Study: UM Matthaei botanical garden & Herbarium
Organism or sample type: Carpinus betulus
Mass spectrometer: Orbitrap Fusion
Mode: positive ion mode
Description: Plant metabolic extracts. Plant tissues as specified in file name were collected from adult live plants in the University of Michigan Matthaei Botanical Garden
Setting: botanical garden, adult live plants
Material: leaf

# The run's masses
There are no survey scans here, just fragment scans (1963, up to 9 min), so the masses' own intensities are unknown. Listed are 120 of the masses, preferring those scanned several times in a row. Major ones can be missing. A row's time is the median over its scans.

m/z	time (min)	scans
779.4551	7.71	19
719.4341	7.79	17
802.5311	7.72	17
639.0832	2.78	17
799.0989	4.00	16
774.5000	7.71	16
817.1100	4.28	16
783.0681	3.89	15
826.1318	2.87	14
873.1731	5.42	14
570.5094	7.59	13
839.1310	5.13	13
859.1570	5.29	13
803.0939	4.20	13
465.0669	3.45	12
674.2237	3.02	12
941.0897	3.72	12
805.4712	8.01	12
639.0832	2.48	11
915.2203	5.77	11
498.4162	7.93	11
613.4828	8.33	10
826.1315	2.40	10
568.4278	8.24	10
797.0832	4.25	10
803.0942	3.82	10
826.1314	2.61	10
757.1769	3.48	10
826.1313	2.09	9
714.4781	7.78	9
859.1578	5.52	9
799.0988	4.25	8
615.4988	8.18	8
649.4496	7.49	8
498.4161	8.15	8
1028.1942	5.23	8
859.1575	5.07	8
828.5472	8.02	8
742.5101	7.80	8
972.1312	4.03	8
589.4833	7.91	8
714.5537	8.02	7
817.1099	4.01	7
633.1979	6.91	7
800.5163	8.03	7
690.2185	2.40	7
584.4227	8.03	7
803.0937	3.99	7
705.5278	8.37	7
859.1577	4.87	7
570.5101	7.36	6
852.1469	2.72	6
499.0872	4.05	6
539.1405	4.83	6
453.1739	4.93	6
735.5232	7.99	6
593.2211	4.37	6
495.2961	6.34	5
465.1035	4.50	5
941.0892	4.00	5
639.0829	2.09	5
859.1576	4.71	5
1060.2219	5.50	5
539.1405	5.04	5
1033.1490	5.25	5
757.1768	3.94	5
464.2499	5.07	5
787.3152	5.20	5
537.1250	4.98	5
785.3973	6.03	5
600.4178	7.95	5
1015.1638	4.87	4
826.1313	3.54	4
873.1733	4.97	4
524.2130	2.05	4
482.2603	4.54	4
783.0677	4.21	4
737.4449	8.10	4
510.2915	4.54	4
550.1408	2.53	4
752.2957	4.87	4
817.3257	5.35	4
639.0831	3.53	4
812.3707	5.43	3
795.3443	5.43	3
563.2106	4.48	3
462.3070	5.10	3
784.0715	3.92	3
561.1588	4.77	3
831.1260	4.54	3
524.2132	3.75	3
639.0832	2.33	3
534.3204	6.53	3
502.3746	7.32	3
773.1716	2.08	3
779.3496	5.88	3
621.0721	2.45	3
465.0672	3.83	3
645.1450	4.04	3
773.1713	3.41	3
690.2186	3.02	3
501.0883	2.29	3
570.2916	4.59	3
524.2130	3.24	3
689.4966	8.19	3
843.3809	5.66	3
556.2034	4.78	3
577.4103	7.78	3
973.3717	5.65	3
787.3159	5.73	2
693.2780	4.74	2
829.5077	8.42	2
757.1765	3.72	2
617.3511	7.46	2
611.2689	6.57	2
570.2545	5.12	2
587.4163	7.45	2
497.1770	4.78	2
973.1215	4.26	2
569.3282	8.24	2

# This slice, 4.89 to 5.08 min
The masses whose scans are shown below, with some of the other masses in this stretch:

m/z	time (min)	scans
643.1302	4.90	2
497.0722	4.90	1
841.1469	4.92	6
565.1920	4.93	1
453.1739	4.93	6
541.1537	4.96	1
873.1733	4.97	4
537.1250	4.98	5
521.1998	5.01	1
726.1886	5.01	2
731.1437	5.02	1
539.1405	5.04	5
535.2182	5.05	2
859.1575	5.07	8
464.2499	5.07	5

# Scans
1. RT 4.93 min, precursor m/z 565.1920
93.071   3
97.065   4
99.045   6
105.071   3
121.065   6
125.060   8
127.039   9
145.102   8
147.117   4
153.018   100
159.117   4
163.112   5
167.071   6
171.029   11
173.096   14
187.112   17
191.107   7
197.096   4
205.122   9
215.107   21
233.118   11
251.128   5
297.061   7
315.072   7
Best ion formula, uncertain: C27H33O13+. (p = 0.71).
Peaks:
- 97.065 = C6H9O+
- 99.045 = C5H7O2+
- 121.065 = C8H9O+
- 125.060 = C7H9O2+
- 145.102 = C11H13+
- 153.018 = C7H5O4+
- 163.112 = C11H15O+
- 167.071 = C9H11O3+
- 171.029 = C7H7O5+
- 173.096 = C12H13O+
- 187.112 = C13H15O+
- 191.107 = C12H15O2+
- 197.096 = C14H13O+
- 205.122 = C13H17O2+
- 215.107 = C14H15O2+
- 233.118 = C14H17O3+
- 251.128 = C14H19O4+
- 297.061 = C13H13O8+
- 315.072 = C13H15O9+

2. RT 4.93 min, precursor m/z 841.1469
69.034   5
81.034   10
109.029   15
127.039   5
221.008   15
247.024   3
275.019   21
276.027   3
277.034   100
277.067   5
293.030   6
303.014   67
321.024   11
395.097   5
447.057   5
Best ion formula, uncertain: C38H33O22+. (p = 0.64).
Peaks:
- 69.034 = C4H5O+
- 81.034 = C5H5O+
- 109.029 = C6H5O2+
- 275.019 = C13H7O7+
- 277.034 = C13H9O7+
- 293.030 = C13H9O8+
- 321.024 = C14H9O9+
- 395.097 = C18H19O10+
- 447.057 = C20H15O12+

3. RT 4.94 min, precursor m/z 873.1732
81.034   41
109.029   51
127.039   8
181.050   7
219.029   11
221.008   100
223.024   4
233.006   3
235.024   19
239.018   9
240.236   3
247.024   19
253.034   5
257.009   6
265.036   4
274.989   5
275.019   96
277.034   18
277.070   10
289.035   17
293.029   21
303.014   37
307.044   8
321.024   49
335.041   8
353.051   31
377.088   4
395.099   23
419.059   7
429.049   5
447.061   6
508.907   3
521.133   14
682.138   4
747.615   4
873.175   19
Low-mass fragments fit 109.029 C6H5O2+, 81.034 C5H5O+.

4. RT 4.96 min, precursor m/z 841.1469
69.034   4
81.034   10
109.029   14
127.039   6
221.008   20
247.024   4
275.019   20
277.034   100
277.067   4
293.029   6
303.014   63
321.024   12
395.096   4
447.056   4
Best ion formula, uncertain: C38H33O22+. (p = 0.64).
Peaks:
- 81.034 = C5H5O+
- 109.029 = C6H5O2+
- 275.019 = C13H7O7+
- 277.034 = C13H9O7+
- 293.029 = C13H9O8+
- 321.024 = C14H9O9+
- 395.096 = C18H19O10+
- 447.056 = C20H15O12+

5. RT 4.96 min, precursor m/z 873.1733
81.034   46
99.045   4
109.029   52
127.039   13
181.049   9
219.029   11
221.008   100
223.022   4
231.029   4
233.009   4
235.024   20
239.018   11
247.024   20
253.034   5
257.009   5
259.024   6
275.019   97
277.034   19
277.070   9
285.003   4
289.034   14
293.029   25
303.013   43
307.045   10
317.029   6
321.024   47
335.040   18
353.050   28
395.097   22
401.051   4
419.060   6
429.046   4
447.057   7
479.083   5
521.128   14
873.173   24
Low-mass fragments fit 109.029 C6H5O2+, 81.034 C5H5O+.

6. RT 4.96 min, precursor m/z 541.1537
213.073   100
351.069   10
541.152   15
Best ion formula, uncertain: C22H30NaO14+. (p = 0.89). Likely class: Carboxylic acids and derivatives.
Peaks:
- 213.073 = C8H14NaO5+
- 351.069 = C14H16NaO9+ (loss of C8H14O5)
- 541.152 = C22H30NaO14+ precursor

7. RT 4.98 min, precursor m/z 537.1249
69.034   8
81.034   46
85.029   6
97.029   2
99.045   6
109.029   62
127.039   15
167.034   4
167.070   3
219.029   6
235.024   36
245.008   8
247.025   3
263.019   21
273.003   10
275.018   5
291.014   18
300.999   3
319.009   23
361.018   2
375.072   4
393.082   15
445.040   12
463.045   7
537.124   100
Best ion formula, uncertain: C24H25O14+. (p = 0.81).
Peaks:
- 69.034 = C4H5O+
- 81.034 = C5H5O+
- 85.029 = C4H5O2+
- 97.029 = C5H5O2+
- 99.045 = C5H7O2+
- 109.029 = C6H5O2+
- 167.034 = C8H7O4+
- 167.070 = C9H11O3+
- 219.029 = C11H7O5+
- 235.024 = C11H7O6+
- 263.019 = C12H7O7+
- 275.018 = C13H7O7+
- 291.014 = C13H7O8+
- 375.072 = C18H15O9+ (loss of C6H10O5)
- 393.082 = C18H17O10+ (loss of C6H8O4)
- 537.124 = C24H25O14+ precursor

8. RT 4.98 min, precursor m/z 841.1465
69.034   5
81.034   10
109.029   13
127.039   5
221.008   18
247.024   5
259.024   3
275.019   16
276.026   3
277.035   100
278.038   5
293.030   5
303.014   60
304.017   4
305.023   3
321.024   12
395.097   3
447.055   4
Best ion formula, uncertain: C38H33O22+. (p = 0.64).
Peaks:
- 69.034 = C4H5O+
- 81.034 = C5H5O+
- 109.029 = C6H5O2+
- 247.024 = C12H7O6+
- 275.019 = C13H7O7+
- 277.035 = C13H9O7+
- 293.030 = C13H9O8+
- 321.024 = C14H9O9+

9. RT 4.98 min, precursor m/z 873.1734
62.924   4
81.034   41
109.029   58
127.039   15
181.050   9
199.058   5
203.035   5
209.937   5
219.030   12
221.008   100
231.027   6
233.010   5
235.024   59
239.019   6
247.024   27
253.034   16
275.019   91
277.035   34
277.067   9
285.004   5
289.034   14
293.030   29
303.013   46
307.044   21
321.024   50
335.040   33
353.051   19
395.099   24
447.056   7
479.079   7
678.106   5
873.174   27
Low-mass fragments fit 109.029 C6H5O2+, 81.034 C5H5O+.

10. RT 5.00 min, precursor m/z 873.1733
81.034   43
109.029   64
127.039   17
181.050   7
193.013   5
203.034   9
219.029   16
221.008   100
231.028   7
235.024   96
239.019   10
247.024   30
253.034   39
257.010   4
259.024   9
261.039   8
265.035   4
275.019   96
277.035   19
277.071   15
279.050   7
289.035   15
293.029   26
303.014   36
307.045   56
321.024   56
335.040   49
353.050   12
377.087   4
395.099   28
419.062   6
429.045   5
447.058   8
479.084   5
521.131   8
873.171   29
Low-mass fragments fit 109.029 C6H5O2+, 81.034 C5H5O+.

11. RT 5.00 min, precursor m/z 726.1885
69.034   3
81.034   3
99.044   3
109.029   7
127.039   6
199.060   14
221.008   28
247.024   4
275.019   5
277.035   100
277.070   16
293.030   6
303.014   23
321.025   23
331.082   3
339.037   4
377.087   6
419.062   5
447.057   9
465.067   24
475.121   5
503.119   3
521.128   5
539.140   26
Likely formula C31H32O19 ([M+NH4]+, ion C31H36NO19+). (p = 0.99).
Peaks:
- 109.029 = C6H5O2+
- 199.060 = C9H11O5+
- 275.019 = C13H7O7+
- 277.035 = C13H9O7+
- 277.070 = C14H13O6+
- 293.030 = C13H9O8+
- 321.025 = C14H9O9+
- 339.037 = C14H11O10+
- 377.087 = C18H17O9+
- 419.062 = C19H15O11+
- 447.057 = C20H15O12+
- 465.067 = C20H17O13+
- 521.128 = C24H25O13+
- 539.140 = C24H27O14+ (loss of C7H9NO5)

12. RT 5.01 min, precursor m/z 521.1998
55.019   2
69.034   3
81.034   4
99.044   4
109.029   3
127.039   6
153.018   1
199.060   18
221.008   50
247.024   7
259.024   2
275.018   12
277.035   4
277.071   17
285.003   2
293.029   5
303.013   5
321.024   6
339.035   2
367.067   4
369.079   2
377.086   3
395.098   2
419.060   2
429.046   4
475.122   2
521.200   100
Best ion formula, uncertain: C26H33O11+. Another ion of the same compound would help confirm this. (p = 0.52).
Peaks:
- 69.034 = C4H5O+
- 81.034 = C5H5O+
- 99.044 = C5H7O2+
- 109.029 = C6H5O2+
- 199.060 = C9H11O5+
- 247.024 = C12H7O6+
- 275.018 = C13H7O7+
- 277.035 = C13H9O7+
- 277.071 = C14H13O6+
- 293.029 = C13H9O8+
- 321.024 = C14H9O9+
- 367.067 = C16H15O10+ (loss of C10H18O)
- 377.086 = C18H17O9+ (loss of C8H16O2)
- 521.200 = C26H33O11+ precursor

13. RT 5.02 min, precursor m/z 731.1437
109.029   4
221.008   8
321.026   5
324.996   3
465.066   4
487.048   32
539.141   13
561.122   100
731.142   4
Comes out with scan 11, and together they fit one molecule, C31H32O19, as [M+NH4]+ there and [M+Na]+ here. That would make the ion C31H32NaO19+.
Peaks:
- 109.029 = C6H5O2+
- 321.026 = C14H9O9+
- 487.048 = C20H16NaO13+
- 539.141 = C24H27O14+ (loss of C7H5NaO5)
- 731.142 = C31H32NaO19+ precursor

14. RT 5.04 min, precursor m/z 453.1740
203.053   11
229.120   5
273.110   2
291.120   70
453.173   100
Likely formula C20H30O10 ([M+Na]+, ion C20H30NaO10+). (p = 0.97).
Peaks:
- 203.053 = C6H12NaO6+
- 229.120 = C13H18NaO2+
- 291.120 = C14H20NaO5+ (loss of C6H10O5)
- 453.173 = C20H30NaO10+ precursor

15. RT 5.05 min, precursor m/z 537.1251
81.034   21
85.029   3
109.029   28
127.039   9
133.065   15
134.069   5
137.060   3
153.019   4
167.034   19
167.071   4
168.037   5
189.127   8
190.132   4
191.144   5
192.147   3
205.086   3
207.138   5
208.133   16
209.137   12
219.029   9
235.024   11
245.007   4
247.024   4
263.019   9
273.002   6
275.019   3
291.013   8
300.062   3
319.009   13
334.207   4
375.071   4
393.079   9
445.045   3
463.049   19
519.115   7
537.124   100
Best ion formula, uncertain: C24H25O14+. (p = 0.81).
Peaks:
- 81.034 = C5H5O+
- 85.029 = C4H5O2+
- 109.029 = C6H5O2+
- 133.065 = C9H9O+
- 137.060 = C8H9O2+
- 153.019 = C7H5O4+
- 167.034 = C8H7O4+
- 167.071 = C9H11O3+
- 189.127 = C13H17O+
- 205.086 = C12H13O3+
- 207.138 = C13H19O2+
- 219.029 = C11H7O5+
- 235.024 = C11H7O6+
- 247.024 = C12H7O6+
- 263.019 = C12H7O7+
- 275.019 = C13H7O7+
- 291.013 = C13H7O8+
- 300.062 = C16H12O6+•
- 375.071 = C18H15O9+ (loss of C6H10O5)
- 463.049 = C20H15O13+ (loss of C4H10O)
- 519.115 = C24H23O13+ (loss of H2O)
- 537.124 = C24H25O14+ precursor

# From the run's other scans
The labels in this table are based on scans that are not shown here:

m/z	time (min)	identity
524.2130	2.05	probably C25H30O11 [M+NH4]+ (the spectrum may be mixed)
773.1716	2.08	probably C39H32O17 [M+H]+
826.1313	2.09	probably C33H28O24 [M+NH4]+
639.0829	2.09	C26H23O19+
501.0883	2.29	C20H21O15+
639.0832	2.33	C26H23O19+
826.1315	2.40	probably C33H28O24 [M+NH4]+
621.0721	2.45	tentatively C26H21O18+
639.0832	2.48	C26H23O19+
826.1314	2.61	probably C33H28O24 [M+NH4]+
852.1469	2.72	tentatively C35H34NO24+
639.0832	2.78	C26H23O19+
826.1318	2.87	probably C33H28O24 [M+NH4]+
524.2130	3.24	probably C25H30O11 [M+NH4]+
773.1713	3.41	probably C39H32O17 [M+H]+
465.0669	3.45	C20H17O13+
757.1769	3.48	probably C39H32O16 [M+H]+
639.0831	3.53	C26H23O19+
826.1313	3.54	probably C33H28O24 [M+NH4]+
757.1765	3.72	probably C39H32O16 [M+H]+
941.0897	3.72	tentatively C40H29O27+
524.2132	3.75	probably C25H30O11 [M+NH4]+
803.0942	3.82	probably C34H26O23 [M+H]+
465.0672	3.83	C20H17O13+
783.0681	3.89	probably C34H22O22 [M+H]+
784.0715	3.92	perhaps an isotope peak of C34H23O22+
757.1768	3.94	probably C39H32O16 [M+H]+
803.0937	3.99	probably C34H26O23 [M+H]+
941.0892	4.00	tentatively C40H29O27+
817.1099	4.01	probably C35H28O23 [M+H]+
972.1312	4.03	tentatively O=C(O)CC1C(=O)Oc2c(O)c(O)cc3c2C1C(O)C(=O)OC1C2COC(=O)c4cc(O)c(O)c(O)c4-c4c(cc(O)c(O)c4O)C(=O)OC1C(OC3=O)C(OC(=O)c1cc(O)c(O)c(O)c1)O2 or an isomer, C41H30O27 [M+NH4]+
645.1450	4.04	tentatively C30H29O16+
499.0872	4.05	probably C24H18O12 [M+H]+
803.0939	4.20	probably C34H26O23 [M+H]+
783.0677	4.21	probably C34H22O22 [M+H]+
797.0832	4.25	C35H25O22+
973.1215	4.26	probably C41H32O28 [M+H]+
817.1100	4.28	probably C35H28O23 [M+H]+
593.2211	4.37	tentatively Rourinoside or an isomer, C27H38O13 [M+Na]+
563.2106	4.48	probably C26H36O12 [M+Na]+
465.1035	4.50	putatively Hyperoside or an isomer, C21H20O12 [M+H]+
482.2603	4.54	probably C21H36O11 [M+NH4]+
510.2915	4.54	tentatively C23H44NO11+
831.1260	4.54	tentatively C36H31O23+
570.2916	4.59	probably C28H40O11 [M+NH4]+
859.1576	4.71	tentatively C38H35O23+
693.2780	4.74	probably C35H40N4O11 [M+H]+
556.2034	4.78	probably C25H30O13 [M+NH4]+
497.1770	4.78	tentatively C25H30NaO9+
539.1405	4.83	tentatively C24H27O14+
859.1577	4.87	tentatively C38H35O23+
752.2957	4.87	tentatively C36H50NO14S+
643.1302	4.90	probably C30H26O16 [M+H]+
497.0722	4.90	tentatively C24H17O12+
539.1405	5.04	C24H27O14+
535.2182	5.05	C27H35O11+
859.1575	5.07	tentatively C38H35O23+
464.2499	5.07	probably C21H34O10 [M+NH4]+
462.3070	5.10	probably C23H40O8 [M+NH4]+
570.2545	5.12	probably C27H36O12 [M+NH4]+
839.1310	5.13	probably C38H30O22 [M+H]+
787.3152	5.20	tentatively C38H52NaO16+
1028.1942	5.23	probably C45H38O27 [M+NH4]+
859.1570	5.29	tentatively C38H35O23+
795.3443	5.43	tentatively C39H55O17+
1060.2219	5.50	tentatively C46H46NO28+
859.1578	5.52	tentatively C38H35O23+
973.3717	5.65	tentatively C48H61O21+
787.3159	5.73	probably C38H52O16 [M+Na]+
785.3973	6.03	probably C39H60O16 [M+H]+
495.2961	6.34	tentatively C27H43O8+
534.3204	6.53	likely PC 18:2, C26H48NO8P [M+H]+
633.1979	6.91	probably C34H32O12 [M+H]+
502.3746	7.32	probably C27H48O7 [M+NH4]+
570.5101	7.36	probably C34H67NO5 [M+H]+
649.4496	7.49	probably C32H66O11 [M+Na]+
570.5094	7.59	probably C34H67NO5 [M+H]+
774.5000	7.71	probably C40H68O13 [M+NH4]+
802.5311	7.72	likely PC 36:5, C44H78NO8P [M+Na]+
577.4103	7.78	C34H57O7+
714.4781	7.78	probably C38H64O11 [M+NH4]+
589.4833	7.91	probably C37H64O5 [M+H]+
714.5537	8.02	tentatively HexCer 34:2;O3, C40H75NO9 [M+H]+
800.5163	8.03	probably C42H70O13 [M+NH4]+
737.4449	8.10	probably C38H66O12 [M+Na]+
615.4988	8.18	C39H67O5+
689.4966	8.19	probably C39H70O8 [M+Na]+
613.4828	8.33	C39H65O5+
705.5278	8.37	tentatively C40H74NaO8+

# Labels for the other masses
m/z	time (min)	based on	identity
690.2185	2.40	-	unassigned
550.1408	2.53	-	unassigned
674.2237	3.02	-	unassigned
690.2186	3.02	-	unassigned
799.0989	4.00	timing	probably [M+H-H2O]+ of the molecule that gives 817.1099 (C35H28O23)
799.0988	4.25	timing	probably [M+H-H2O]+ of the molecule that gives 817.1100 (C35H28O23)
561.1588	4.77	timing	probably [M+Na]+ of the molecule that gives 556.2034 (C25H30O13)
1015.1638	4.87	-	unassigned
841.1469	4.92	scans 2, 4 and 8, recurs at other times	tentatively C38H33O22+ (perhaps background, or a peak's tail)
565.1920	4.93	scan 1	tentatively C27H33O13+
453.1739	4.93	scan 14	probably C20H30O10 [M+Na]+
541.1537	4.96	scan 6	tentatively C22H30NaO14+
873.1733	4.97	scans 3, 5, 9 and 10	unassigned
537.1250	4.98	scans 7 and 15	tentatively C24H25O14+
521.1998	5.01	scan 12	tentatively C26H33O11+
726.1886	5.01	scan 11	probably C31H32O19 [M+NH4]+
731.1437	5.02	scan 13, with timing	probably [M+Na]+ of the molecule that gives 726.1886 (C31H32O19)
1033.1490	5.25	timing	probably [M+Na]+ of the molecule that gives 1028.1942 (C45H38O27)
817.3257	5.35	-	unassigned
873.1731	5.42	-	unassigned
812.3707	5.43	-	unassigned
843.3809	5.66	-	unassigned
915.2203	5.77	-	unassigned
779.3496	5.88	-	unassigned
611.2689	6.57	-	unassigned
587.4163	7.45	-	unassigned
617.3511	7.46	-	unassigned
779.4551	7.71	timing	probably [M+Na]+ of the molecule that gives 774.5000 (C40H68O13)
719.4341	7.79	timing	probably [M+Na]+ of the molecule that gives 714.4781 (C38H64O11)
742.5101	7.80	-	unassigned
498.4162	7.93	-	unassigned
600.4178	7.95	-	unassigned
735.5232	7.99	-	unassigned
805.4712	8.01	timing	probably [M+Na]+ of the molecule that gives 800.5163 (C42H70O13)
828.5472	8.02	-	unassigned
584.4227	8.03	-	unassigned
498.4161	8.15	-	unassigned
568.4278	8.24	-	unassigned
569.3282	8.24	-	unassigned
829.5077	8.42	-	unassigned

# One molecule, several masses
- At 4.01 min, 2 masses probably come from one molecule, C35H28O23: 817.1099 [M+H]+ and 799.0989 [M+H-H2O]+.
- At 4.28 min, 2 masses probably come from one molecule, C35H28O23: 817.1100 [M+H]+ and 799.0988 [M+H-H2O]+.
- At 4.78 min, 2 masses probably come from one molecule, C25H30O13: 556.2034 [M+NH4]+ and 561.1588 [M+Na]+.
- At 5.01 min, 2 masses probably come from one molecule, C31H32O19: 726.1886 [M+NH4]+ and 731.1437 [M+Na]+.
- At 5.23 min, 2 masses probably come from one molecule, C45H38O27: 1028.1942 [M+NH4]+ and 1033.1490 [M+Na]+.
- At 7.71 min, 2 masses probably come from one molecule, C40H68O13: 774.5000 [M+NH4]+ and 779.4551 [M+Na]+.
- At 7.78 min, 2 masses probably come from one molecule, C38H64O11: 714.4781 [M+NH4]+ and 719.4341 [M+Na]+.
- At 8.03 min, 2 masses probably come from one molecule, C42H70O13: 800.5163 [M+NH4]+ and 805.4712 [M+Na]+.